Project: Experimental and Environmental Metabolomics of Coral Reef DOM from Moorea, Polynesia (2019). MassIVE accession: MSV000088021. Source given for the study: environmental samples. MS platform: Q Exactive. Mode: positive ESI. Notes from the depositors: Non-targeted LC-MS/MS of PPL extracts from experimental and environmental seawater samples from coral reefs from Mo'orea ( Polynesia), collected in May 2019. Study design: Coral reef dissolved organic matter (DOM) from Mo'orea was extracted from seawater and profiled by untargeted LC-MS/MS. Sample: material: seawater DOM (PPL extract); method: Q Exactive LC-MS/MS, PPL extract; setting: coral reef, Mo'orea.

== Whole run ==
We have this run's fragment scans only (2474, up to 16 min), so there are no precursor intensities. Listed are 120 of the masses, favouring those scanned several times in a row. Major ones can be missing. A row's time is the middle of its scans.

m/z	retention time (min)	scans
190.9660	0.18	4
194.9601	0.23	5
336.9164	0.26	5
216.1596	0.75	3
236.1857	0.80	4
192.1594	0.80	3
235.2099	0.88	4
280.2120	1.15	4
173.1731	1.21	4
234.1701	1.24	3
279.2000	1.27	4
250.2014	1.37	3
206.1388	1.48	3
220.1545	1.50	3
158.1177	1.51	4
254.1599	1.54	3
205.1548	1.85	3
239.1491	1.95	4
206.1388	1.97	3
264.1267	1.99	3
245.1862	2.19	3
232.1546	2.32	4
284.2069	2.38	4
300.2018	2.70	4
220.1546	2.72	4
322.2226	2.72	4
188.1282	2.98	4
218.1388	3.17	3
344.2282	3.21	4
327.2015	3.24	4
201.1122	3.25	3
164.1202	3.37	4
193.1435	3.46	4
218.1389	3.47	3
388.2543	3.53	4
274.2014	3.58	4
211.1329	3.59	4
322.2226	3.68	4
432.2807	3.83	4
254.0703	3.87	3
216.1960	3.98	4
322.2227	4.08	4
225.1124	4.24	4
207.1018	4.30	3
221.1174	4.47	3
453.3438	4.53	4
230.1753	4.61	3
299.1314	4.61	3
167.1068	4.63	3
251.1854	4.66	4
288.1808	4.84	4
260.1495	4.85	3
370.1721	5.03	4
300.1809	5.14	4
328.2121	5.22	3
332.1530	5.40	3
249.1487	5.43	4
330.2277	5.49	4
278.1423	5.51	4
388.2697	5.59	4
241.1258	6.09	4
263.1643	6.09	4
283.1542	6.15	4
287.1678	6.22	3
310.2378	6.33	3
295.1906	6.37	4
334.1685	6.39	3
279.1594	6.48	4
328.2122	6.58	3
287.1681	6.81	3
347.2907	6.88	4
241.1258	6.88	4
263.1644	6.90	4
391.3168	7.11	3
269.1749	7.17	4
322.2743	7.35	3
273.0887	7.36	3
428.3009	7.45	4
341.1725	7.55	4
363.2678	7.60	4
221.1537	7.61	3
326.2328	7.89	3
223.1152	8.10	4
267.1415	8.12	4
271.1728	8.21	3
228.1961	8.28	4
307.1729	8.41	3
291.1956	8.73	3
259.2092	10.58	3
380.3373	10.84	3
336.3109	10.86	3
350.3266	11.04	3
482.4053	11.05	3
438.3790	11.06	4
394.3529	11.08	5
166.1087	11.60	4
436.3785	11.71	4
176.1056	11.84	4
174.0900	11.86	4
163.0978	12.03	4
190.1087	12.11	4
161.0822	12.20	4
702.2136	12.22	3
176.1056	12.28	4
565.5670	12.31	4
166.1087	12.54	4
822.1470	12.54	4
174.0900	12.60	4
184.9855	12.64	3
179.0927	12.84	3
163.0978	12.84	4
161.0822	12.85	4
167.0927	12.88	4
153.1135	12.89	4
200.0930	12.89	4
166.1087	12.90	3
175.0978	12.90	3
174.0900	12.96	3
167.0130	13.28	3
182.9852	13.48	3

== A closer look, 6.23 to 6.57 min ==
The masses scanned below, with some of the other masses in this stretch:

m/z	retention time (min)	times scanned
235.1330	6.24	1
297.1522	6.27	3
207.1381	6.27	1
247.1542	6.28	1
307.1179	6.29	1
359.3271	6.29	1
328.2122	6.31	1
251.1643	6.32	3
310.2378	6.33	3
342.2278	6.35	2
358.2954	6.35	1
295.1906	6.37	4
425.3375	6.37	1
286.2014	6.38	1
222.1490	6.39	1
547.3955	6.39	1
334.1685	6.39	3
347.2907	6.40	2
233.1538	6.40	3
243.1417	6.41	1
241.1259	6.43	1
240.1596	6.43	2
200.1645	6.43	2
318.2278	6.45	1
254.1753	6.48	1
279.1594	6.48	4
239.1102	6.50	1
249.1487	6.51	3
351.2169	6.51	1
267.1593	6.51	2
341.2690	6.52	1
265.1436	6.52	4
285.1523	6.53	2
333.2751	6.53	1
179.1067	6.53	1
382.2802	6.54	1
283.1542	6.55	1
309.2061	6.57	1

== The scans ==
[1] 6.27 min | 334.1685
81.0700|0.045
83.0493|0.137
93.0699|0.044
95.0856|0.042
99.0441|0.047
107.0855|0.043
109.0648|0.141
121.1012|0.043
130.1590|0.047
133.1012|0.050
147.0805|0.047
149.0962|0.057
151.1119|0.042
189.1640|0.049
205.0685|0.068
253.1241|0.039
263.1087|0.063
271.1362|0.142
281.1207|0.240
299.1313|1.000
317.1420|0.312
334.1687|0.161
Ion C15H28NO5S+, likely [M+NH4]+ of C15H24O5S; structure open. Confidence 0.97.

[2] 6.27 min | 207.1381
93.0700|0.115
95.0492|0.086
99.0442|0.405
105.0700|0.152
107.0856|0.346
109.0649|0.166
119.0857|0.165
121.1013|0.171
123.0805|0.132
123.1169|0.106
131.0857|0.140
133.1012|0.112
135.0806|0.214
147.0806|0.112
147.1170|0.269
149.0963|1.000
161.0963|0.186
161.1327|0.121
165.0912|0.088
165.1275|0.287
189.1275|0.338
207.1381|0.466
Assigned product ions: 189.1275 C13H17O+, 165.1275 C11H17O+, 149.0963 C10H13O+, 147.1170 C11H15+, 107.0856 C8H11+, 99.0442 C5H7O2+. Composition C13H19O2+; not identified further. Confidence 1.00.

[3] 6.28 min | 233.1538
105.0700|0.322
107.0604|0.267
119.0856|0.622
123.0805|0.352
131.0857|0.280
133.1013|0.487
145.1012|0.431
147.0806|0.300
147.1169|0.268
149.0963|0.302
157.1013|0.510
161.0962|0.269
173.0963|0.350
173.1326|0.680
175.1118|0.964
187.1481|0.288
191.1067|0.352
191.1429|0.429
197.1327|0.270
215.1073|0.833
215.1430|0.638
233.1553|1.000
Peaks explained: 215.1430 C15H19O+, 175.1118 C12H15O+, 173.1326 C13H17+, 157.1013 C12H13+, 133.1013 C10H13+, 119.0856 C9H11+. Composition C15H21O2+; not identified further. Confidence 1.00.

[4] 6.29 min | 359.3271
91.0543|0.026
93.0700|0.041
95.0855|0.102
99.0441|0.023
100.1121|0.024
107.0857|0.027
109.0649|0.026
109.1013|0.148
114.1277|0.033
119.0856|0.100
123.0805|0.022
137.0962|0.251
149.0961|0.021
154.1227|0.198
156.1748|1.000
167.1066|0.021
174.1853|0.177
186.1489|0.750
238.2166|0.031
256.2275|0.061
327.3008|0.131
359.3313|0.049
Ion formula probably C20H43N2O3+. This spectrum alone may not be enough to confirm it. Confidence 0.64.

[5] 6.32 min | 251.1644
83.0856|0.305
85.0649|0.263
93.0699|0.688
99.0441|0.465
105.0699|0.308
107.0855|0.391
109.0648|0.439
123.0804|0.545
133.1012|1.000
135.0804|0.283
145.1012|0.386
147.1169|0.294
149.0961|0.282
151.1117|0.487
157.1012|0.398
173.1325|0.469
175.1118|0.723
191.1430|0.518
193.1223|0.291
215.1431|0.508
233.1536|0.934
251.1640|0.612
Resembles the [M+H-2H2O]+ spectrum of Dihydroartemisinin (CC1CCC2C(C)C(O)OC3OC4(C)CCC1C32OO4, m/z 249.1485); the precursor differs by +H2. Ion formula C15H23O3+. Treat the relationship as a lead only.

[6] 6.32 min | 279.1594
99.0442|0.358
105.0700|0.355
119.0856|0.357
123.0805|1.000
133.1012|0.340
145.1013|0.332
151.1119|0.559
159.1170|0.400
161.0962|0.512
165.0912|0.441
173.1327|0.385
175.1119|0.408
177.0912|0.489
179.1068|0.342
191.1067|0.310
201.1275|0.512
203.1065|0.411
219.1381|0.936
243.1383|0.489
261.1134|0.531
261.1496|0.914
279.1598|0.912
Composition C16H23O4+; not identified further. Confidence 0.99.

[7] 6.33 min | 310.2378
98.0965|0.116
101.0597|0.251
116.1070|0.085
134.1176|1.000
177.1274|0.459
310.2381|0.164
Ion C18H32NO3+, likely [M+H]+ of C18H31NO3; structure open. Confidence 0.95.

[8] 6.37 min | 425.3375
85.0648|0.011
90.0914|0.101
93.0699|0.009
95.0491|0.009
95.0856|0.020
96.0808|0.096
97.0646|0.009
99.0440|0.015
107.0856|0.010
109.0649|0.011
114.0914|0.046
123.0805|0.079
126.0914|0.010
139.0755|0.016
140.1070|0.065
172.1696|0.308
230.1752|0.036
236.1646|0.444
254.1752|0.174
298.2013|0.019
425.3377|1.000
Assigned product ions: 254.1752 C14H24NO3+, 236.1646 C14H22NO2+, 172.1696 C10H22NO+, 90.0914 C4H12NO+. Ion formula probably C24H45N2O4+. Confidence 0.86.

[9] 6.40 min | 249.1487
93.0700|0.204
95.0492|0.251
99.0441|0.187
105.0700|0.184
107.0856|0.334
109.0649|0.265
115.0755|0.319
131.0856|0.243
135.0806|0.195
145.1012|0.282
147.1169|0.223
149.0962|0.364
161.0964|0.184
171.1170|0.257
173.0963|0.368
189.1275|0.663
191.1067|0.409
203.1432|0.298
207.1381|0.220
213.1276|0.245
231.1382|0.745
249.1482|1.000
Composition C15H21O3+; not identified further. Confidence 1.00.

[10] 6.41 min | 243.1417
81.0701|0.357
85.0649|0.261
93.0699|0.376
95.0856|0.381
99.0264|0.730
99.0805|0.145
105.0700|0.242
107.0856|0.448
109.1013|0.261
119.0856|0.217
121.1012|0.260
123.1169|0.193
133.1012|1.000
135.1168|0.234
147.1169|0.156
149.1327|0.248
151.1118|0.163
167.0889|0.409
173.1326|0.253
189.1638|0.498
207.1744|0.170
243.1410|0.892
Composition C13H23O2S+; not identified further. Confidence 0.94.

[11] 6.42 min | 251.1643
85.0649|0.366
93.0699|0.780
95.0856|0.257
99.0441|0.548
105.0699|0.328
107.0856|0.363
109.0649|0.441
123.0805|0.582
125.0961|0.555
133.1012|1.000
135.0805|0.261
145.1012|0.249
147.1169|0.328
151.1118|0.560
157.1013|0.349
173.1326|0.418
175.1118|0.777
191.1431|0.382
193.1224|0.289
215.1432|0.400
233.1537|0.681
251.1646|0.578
Assigned product ions: 133.1012 C10H13+, 93.0699 C7H9+. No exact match. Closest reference: Dihydroartemisinin, CC1CCC2C(C)C(O)OC3OC4(C)CCC1C32OO4 ([M+H-2H2O]+ 249.1485), shifted by +2.0157 (+H2). Ion formula C15H23O3+. The scaffold is a hypothesis.

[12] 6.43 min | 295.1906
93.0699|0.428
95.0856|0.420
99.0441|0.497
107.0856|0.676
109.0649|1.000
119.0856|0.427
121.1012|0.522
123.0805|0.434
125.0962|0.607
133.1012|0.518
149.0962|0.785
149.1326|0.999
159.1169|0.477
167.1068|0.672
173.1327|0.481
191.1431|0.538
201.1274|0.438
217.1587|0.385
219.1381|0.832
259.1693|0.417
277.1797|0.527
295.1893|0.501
Composition C17H27O4+; not identified further. Confidence 1.00.

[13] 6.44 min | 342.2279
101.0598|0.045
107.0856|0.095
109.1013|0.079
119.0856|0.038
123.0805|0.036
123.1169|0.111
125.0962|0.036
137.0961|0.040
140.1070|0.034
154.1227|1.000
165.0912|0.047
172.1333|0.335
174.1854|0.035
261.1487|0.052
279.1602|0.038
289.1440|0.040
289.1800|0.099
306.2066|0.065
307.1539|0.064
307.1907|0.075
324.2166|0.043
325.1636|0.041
Assigned ions: 172.1333 C9H18NO2+, 154.1227 C9H16NO+. Ion C18H32NO5+, likely [M+H]+ of C18H31NO5; structure open. Confidence 0.88.

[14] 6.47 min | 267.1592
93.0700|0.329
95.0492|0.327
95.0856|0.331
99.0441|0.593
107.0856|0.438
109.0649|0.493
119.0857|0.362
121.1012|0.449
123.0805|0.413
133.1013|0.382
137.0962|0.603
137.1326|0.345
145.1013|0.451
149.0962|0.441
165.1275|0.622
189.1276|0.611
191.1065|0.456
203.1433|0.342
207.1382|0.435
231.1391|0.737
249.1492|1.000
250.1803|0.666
Assigned ions: 249.1492 C15H21O3+, 189.1276 C13H17O+, 165.1275 C11H17O+. Composition C15H23O4+; not identified further. Confidence 1.00.

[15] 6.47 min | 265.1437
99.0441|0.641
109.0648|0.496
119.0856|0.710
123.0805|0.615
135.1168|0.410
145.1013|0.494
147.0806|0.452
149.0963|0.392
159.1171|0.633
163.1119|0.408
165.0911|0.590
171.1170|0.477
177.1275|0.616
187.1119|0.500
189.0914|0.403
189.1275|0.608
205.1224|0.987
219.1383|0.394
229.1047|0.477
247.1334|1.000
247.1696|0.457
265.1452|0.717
Composition C15H21O4+; not identified further. Confidence 1.00.

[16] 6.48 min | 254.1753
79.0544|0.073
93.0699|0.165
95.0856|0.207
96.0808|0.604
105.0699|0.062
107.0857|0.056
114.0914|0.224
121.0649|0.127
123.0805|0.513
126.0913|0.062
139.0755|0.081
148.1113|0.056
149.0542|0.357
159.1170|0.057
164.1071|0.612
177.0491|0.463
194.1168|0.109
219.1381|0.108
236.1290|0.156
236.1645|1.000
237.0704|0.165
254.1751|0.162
Composition C14H24NO3+; not identified further. Confidence 0.98.

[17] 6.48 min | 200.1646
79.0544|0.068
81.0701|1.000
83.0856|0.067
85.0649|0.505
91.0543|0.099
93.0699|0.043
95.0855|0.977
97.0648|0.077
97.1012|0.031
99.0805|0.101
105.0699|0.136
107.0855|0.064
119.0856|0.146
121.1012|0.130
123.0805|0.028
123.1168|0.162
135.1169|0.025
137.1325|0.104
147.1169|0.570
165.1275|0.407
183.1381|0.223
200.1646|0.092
Assigned product ions: 147.1169 C11H15+, 95.0855 C7H11+, 81.0701 C6H9+. Composition C11H22NO2+; not identified further. Confidence 0.96.

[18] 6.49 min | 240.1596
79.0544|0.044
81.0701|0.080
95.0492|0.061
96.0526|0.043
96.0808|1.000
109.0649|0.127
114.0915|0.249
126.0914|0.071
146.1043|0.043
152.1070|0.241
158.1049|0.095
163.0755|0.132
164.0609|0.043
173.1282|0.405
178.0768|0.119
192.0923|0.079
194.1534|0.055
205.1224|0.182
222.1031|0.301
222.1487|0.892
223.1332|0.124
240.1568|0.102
Peaks explained: 222.1487 C13H20NO2+, 205.1224 C13H17O2+, 163.0755 C10H11O2+, 152.1070 C9H14NO+, 114.0915 C6H12NO+, 96.0808 C6H10N+. Composition C13H22NO3+; not identified further. Confidence 1.00.

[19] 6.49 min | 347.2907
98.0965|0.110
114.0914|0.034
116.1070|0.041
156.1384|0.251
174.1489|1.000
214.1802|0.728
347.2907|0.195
Composition C18H39N2O4+; not identified further. Confidence 0.92.

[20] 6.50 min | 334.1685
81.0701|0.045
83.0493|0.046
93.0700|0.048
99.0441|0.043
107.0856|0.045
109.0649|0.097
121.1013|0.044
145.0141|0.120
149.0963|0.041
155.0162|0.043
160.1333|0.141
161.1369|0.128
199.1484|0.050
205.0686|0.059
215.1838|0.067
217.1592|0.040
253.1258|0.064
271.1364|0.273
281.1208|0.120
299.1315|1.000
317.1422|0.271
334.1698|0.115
Ion C15H28NO5S+, likely [M+NH4]+ of C15H24O5S; structure open. Confidence 0.94.

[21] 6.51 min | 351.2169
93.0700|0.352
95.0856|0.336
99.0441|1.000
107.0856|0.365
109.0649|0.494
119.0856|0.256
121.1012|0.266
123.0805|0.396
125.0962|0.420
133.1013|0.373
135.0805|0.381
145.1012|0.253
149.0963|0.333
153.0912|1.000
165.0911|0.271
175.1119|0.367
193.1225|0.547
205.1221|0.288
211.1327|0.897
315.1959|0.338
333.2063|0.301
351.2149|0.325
Composition C20H31O5+; not identified further. Confidence 0.99.

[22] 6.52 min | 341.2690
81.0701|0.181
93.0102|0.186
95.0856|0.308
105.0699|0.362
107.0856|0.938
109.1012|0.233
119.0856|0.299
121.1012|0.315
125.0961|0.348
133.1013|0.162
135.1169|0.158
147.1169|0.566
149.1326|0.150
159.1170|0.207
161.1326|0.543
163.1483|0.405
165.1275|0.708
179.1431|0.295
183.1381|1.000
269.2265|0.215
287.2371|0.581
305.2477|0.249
Ion C20H37O4+, likely [M+H]+ of C20H36O4; structure open. Confidence 0.92.

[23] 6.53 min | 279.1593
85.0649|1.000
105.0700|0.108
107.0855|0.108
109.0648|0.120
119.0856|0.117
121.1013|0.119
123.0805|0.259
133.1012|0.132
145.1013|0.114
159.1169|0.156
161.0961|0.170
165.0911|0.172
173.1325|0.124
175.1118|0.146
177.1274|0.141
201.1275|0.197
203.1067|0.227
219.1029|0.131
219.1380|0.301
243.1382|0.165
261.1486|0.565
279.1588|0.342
Composition C16H23O4+; not identified further. Confidence 0.99.

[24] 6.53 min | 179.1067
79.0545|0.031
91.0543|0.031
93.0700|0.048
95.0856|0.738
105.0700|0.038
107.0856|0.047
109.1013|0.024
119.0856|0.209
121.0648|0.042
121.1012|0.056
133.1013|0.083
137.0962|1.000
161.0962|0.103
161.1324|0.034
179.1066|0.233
Composition C11H15O2+; not identified further. Confidence 1.00. Class: Organooxygen compounds.

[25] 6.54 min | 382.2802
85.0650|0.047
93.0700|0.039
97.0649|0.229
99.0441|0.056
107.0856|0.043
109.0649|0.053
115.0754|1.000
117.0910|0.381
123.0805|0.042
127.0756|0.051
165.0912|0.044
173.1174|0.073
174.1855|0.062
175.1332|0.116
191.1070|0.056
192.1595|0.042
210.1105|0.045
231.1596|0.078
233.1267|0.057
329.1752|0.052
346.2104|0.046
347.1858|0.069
Ion C18H40NO7+, likely [M+NH4]+ of C18H36O7; structure open. Confidence 0.93.
Candidates for C18H36O7 [M+NH4]+, with the chance of each: CC(O)COC(C)COC(C)COC(C)COC(C)COCC1CO1 (in silico) 0.07; CC(O)COC(C)COCC(C)OCC(C)OCC1COC(C)(C)O1 0.04; CC(=O)COCC(C)OCC(C)OCC(C)OCC(C)OCC(C)O (in silico) 0.03; none of these 0.86

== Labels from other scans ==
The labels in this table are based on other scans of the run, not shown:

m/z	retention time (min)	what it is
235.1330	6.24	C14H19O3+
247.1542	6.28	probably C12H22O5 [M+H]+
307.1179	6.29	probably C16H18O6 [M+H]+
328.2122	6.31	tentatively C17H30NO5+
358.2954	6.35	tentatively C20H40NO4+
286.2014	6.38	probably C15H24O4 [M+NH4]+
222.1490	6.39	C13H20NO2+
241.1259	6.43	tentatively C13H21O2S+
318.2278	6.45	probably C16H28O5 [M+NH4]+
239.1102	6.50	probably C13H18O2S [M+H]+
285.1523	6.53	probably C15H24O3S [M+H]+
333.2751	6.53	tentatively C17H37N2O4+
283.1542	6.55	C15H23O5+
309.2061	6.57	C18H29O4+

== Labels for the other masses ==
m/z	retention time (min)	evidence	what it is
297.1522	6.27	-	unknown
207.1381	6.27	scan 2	C13H19O2+
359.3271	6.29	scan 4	tentatively C20H43N2O3+
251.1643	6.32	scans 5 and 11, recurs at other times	C15H23O3+ (perhaps background, or a peak's tail)
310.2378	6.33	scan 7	probably C18H31NO3 [M+H]+
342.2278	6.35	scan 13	probably C18H31NO5 [M+H]+
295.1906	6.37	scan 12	C17H27O4+
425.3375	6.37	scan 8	tentatively C24H45N2O4+
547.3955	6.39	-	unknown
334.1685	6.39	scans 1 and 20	probably C15H24O5S [M+NH4]+
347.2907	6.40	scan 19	C18H39N2O4+
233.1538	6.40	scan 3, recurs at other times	C15H21O2+ (perhaps background, or a peak's tail)
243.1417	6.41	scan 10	C13H23O2S+
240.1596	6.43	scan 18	C13H22NO3+
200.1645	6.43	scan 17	C11H22NO2+
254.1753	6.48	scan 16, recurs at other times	C14H24NO3+ (perhaps background, or a peak's tail)
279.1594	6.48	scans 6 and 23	C16H23O4+
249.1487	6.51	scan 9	C15H21O3+
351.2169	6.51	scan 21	C20H31O5+
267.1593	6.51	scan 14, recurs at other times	C15H23O4+ (perhaps background, or a peak's tail)
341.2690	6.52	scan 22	probably C20H36O4 [M+H]+
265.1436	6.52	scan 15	C15H21O4+
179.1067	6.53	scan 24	C11H15O2+
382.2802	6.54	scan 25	probably C18H36O7 [M+NH4]+